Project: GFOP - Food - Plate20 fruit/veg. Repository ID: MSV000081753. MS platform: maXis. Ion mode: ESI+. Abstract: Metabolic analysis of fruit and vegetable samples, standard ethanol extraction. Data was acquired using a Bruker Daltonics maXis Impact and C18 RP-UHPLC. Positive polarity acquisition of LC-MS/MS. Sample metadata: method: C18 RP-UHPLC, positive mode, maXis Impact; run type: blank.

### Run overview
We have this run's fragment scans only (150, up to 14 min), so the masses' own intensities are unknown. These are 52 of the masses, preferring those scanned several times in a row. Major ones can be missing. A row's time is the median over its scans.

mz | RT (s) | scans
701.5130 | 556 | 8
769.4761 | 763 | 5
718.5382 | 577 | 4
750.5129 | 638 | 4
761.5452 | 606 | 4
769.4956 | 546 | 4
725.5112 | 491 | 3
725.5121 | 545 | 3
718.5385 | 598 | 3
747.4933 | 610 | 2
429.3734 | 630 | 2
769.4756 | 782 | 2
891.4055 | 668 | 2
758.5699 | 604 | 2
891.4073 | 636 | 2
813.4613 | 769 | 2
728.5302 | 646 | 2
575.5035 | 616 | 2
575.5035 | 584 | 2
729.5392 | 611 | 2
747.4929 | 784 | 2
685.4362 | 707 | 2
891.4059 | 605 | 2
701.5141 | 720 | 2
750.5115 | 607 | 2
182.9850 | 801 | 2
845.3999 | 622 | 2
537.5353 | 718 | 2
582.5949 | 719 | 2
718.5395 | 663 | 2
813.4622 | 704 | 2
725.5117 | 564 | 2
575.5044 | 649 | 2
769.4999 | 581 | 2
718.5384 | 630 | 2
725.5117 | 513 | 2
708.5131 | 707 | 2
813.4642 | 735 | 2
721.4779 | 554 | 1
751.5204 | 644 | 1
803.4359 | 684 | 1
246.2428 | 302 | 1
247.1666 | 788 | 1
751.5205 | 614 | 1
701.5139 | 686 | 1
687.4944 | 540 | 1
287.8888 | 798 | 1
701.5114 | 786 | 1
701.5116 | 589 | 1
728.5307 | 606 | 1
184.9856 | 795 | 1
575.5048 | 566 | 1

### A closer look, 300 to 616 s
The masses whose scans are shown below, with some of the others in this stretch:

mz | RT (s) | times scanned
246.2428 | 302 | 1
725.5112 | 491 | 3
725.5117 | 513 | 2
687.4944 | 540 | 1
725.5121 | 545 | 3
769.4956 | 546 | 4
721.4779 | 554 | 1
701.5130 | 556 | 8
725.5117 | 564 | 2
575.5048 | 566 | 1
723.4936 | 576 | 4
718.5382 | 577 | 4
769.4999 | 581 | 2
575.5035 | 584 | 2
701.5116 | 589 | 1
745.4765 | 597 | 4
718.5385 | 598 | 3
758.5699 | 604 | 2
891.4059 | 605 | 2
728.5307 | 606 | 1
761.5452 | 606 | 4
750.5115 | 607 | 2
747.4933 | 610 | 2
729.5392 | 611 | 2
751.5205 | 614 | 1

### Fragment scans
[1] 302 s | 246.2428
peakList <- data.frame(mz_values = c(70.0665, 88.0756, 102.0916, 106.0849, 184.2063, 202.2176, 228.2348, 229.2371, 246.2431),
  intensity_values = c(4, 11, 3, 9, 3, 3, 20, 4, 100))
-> Ion formula C14H32NO2+; adduct and structure open. A better scan would help confirm this.

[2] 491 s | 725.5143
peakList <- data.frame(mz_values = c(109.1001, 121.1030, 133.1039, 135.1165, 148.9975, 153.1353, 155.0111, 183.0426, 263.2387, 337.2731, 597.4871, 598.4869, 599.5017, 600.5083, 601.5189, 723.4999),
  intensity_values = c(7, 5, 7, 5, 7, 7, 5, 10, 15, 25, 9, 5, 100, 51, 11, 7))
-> Ion C41H74O8P+, likely [M+H]+ of C41H73O8P; structure open.
Peak assignments: 109.1001 C8H13+; 135.1165 C10H15+; 155.0111 C3H8O5P+; 183.0426 C5H12O5P+; 337.2731 C21H37O3+; 599.5017 C39H67O4+; 600.5083 C39H68O4+•; 601.5189 C39H69O4+

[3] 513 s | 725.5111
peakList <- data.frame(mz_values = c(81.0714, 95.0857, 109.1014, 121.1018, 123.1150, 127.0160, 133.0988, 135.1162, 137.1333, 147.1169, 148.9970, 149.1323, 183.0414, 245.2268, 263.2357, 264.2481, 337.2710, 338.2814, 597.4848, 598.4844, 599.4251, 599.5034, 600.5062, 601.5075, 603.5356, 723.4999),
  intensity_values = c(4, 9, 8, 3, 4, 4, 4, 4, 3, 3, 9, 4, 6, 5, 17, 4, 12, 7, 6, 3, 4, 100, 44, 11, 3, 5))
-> Ion C41H74O8P+, likely [M+H]+ of C41H73O8P; structure open.
Peak assignments: 95.0857 C7H11+; 109.1014 C8H13+; 135.1162 C10H15+; 183.0414 C5H12O5P+; 245.2268 C18H29+; 599.5034 C39H67O4+

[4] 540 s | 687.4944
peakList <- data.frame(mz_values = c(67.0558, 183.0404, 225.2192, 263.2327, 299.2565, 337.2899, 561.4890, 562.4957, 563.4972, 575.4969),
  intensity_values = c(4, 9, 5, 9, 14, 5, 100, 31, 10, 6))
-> Likely CCCCCC=CCC=CCCCCCCCC(=O)OC(COC(=O)CCCCCCCCCCCCCC)COP(=O)(O)OCC or a close isomer (C38H71O8P, [M+H]+).
Peak assignments: 183.0404 C5H12O5P+; 299.2565 C18H35O3+; 337.2899 C25H37+; 561.4890 C36H65O4+; 562.4957 C36H66O4+•

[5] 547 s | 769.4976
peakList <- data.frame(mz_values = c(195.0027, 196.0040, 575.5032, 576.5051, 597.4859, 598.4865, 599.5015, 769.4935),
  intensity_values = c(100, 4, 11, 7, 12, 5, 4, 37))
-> Best ion formula, uncertain: C40H75NaO10P+.
Peak assignments: 195.0027 C3H9NaO6P+; 769.4935 C40H75NaO10P+ (precursor)

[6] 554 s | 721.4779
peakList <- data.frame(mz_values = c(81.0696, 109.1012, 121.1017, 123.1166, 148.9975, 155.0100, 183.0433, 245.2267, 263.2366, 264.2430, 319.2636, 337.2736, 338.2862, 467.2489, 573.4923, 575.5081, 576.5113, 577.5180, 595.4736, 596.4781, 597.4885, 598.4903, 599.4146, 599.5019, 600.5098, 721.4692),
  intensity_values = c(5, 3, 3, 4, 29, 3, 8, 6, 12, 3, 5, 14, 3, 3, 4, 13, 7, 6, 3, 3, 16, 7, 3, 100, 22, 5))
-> Ion C39H71NaO8P+, likely [M+Na]+ of C39H71O8P; structure open. A better scan would help confirm this.
Ranked candidates for C39H71O8P [M+Na]+: CCC=CCC=CCC=CCCCCCCCC(=O)OC(COC(=O)CCCCCCCCCCCCCCC)COP(=O)(O)OCC 29%; CCC=CCC=CCC=CCCCCCCCC(=O)OCC(COP(=O)(O)OCC)OC(=O)CCCCCCCCCCCCCCC (in silico) 4%; CCCCC=CCCCCCCCC(=O)OCC(COP(=O)(O)OCC)OC(=O)CCCCCCCCCC=CCC=CCCCCC 4%; not listed 63%
Peak assignments: 81.0696 C6H9+; 123.1166 C9H15+; 183.0433 C12H7O2+; 245.2267 C18H29+; 319.2636 C21H35O2+; 597.4885 C37H66NaO4+; 599.5019 C37H68NaO4+; 721.4692 C39H71NaO8P+ (precursor)

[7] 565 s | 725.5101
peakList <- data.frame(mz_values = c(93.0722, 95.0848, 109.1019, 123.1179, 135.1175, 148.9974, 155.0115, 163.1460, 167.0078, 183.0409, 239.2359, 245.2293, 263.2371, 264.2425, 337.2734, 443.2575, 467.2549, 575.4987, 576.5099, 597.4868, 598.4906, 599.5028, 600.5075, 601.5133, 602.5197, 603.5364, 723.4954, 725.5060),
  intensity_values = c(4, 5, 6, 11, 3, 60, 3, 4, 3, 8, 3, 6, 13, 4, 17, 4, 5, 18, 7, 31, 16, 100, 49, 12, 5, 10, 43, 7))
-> [M+H]+ of C41H73O8P; a weak lead is CCCCCC=CCC=CCCCCCCCC(=O)OCC(COP(=O)(O)OCC)OC(=O)CCCCCCCC=CCC=CCCCCC or something close to it.
Peak assignments: 95.0848 C7H11+; 109.1019 C8H13+; 123.1179 C9H15+; 183.0409 C5H12O5P+; 337.2734 C21H37O3+; 443.2575 C23H40O6P+; 467.2549 C25H40O6P+; 599.5028 C39H67O4+; 603.5364 C39H71O4+; 725.5060 C41H74O8P+ (precursor)

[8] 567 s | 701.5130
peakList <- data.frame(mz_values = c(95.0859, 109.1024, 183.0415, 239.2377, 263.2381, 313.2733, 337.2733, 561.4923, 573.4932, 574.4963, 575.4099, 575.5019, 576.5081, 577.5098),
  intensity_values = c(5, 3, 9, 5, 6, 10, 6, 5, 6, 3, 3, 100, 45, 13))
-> [M+H]+ of C39H73O8P; a weak lead is 1-palmitoyl-2-linoleoyl-glycero-3-phosphoethanol, CCCCCC=CCC=CCCCCCCCC(=O)OC(COC(=O)CCCCCCCCCCCCCCC)COP(=O)(O)OCC or something close to it. Class: Glycerophospholipids.
Peak assignments: 95.0859 C7H11+; 183.0415 C5H12O5P+; 239.2377 C16H31O+; 313.2733 C19H37O3+; 337.2733 C21H37O3+

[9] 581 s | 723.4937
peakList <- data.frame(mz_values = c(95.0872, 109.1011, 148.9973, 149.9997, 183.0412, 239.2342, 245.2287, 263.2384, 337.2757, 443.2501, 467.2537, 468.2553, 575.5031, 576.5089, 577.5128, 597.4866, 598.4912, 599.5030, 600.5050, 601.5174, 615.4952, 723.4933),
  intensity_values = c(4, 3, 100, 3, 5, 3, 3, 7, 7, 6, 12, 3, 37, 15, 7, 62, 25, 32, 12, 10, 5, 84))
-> [M+Na]+ of C39H73O8P; a weak lead is CCCCCC=CCC=CCCCCCCCC(=O)OCC(COP(=O)(O)OCC)OC(=O)CCCCCCCCCCCCCCC or something close to it.
Peak assignments: 337.2757 C21H37O3+; 443.2501 C21H41NaO6P+; 467.2537 C23H41NaO6P+; 599.5030 C37H68NaO4+; 601.5174 C37H70NaO4+; 723.4933 C39H73NaO8P+ (precursor)

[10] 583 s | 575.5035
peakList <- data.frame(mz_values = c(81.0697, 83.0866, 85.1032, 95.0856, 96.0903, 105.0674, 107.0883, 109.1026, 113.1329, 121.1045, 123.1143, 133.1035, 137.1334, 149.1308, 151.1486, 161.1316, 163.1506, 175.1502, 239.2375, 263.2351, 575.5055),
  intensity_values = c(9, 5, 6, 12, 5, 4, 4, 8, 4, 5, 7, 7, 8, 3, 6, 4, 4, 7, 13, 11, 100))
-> Best ion formula, uncertain: C37H67O4+.
Peak assignments: 81.0697 C6H9+; 83.0866 C6H11+; 95.0856 C7H11+; 113.1329 C8H17+; 137.1334 C10H17+; 151.1486 C11H19+; 161.1316 C12H17+; 239.2375 C16H31O+

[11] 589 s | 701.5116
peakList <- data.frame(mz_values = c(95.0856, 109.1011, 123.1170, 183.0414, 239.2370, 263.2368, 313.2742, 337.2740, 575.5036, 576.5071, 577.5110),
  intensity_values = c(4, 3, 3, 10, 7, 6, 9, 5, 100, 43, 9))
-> [M+H]+ of C39H73O8P; a weak lead is 1-palmitoyl-2-linoleoyl-glycero-3-phosphoethanol, CCCCCC=CCC=CCCCCCCCC(=O)OC(COC(=O)CCCCCCCCCCCCCCC)COP(=O)(O)OCC or something close to it.
Peak assignments: 95.0856 C7H11+; 183.0414 C5H12O5P+; 239.2370 C16H31O+; 313.2742 C19H37O3+; 337.2740 C21H37O3+

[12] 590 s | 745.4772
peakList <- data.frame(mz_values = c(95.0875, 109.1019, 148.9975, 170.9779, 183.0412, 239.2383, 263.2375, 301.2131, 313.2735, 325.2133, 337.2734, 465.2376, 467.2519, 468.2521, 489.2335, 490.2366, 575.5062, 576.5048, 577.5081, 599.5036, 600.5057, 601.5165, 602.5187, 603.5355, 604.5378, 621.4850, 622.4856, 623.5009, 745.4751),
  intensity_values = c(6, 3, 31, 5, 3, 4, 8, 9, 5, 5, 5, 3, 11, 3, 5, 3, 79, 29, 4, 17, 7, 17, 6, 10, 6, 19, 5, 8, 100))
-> Best ion formula, uncertain: C41H71NaO8P+. A better scan would help confirm this.
Ranked candidates for C41H71O8P [M+Na]+: CCC=CCC=CCC=CCCCCCCCC(=O)OC(COC(=O)CCCCCCCC=CCC=CCCCCC)COP(=O)(O)OCC 28%; CCC=CCC=CCC=CCCCCCCCCCC(=O)OC(COC(=O)CCCCCCCC=CCC=CCCC)COP(=O)(O)OCC 4%; not listed 68%
Peak assignments: 239.2383 C16H31O+; 301.2131 C18H30NaO2+; 313.2735 C19H37O3+; 467.2519 C23H41NaO6P+; 603.5355 C39H71O4+; 621.4850 C39H66NaO4+; 623.5009 C39H68NaO4+; 745.4751 C41H71NaO8P+ (precursor)

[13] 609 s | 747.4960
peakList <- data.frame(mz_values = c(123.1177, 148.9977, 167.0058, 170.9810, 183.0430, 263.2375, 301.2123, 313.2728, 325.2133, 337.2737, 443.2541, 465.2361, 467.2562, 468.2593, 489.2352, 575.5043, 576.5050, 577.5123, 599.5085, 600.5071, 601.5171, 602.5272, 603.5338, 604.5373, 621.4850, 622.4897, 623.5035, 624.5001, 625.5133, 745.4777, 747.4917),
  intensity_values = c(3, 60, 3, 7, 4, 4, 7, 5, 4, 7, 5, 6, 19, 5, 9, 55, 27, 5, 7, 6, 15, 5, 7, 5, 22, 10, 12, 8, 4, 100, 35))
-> Best ion formula, uncertain: C41H73NaO8P+. This ion alone may not settle the call.
Peak assignments: 170.9810 C4H5NaO4P+; 301.2123 C18H30NaO2+; 313.2728 C19H37O3+; 337.2737 C21H37O3+; 465.2361 C23H39NaO6P+; 489.2352 C25H39NaO6P+; 623.5035 C39H68NaO4+; 747.4917 C41H73NaO8P+ (precursor)

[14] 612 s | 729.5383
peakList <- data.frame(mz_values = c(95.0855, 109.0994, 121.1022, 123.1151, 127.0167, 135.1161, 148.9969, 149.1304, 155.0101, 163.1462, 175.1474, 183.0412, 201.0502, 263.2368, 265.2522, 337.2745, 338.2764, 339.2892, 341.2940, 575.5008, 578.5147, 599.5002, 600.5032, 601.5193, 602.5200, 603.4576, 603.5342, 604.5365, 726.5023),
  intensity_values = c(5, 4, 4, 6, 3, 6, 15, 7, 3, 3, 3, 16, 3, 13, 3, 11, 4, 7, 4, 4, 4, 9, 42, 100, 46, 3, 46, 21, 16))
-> Ion C41H78O8P+, likely [M+H]+ of C41H77O8P; structure open.
Peak assignments: 95.0855 C7H11+; 121.1022 C9H13+; 135.1161 C10H15+; 183.0412 C5H12O5P+; 337.2745 C21H37O3+; 339.2892 C21H39O3+; 599.5002 C39H67O4+; 601.5193 C39H69O4+; 603.5342 C39H71O4+

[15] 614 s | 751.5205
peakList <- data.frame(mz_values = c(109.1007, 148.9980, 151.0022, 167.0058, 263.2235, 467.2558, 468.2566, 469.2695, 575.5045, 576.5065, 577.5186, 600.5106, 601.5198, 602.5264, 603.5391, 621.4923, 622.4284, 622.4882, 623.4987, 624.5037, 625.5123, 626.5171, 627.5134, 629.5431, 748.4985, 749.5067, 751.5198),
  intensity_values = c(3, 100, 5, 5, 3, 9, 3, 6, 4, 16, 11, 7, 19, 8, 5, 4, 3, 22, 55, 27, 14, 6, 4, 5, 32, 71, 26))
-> Elutes with scan 14, and together they fit one molecule, C41H77O8P, as [M+H]+ there and [M+Na]+ here. That would make the ion C41H77NaO8P+.
Peak assignments: 467.2558 C23H41NaO6P+; 751.5198 C41H77NaO8P+ (precursor)

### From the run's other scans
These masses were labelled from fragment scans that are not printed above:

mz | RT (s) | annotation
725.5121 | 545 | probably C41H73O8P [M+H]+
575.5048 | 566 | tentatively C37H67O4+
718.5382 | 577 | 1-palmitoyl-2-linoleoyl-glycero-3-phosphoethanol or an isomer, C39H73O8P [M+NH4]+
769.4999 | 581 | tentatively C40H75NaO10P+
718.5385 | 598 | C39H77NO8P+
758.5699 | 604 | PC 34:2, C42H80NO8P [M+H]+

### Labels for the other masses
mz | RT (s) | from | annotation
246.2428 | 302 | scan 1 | probably C14H32NO2+
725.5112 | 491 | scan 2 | probably C41H73O8P [M+H]+
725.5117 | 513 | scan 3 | probably C41H73O8P [M+H]+
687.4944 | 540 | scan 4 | likely CCCCCC=CCC=CCCCCCCCC(=O)OC(COC(=O)CCCCCCCCCCCCCC)COP(=O)(O)OCC or an isomer, C38H71O8P [M+H]+
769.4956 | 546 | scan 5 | tentatively C40H75NaO10P+
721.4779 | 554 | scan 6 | probably C39H71O8P [M+Na]+
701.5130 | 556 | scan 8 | tentatively 1-palmitoyl-2-linoleoyl-glycero-3-phosphoethanol or an isomer, C39H73O8P [M+H]+
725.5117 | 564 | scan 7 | tentatively CCCCCC=CCC=CCCCCCCCC(=O)OCC(COP(=O)(O)OCC)OC(=O)CCCCCCCC=CCC=CCCCCC or an isomer, C41H73O8P [M+H]+
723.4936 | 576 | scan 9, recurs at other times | tentatively CCCCCC=CCC=CCCCCCCCC(=O)OCC(COP(=O)(O)OCC)OC(=O)CCCCCCCCCCCCCCC or an isomer, C39H73O8P [M+Na]+ (perhaps background, or a peak's tail)
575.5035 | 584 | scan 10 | tentatively C37H67O4+
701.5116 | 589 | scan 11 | tentatively 1-palmitoyl-2-linoleoyl-glycero-3-phosphoethanol or an isomer, C39H73O8P [M+H]+
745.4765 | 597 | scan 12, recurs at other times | tentatively C41H71NaO8P+ (perhaps background, or a peak's tail)
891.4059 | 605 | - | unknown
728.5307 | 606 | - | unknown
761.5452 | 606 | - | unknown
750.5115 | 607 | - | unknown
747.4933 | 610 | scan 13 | tentatively C41H73NaO8P+
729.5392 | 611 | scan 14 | probably C41H77O8P [M+H]+
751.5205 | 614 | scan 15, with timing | probably [M+Na]+ of the molecule that gives 729.5392 (C41H77O8P)

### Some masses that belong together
- At 611 s, 2 masses probably come from one molecule, C41H77O8P: 729.5392 [M+H]+ and 751.5205 [M+Na]+.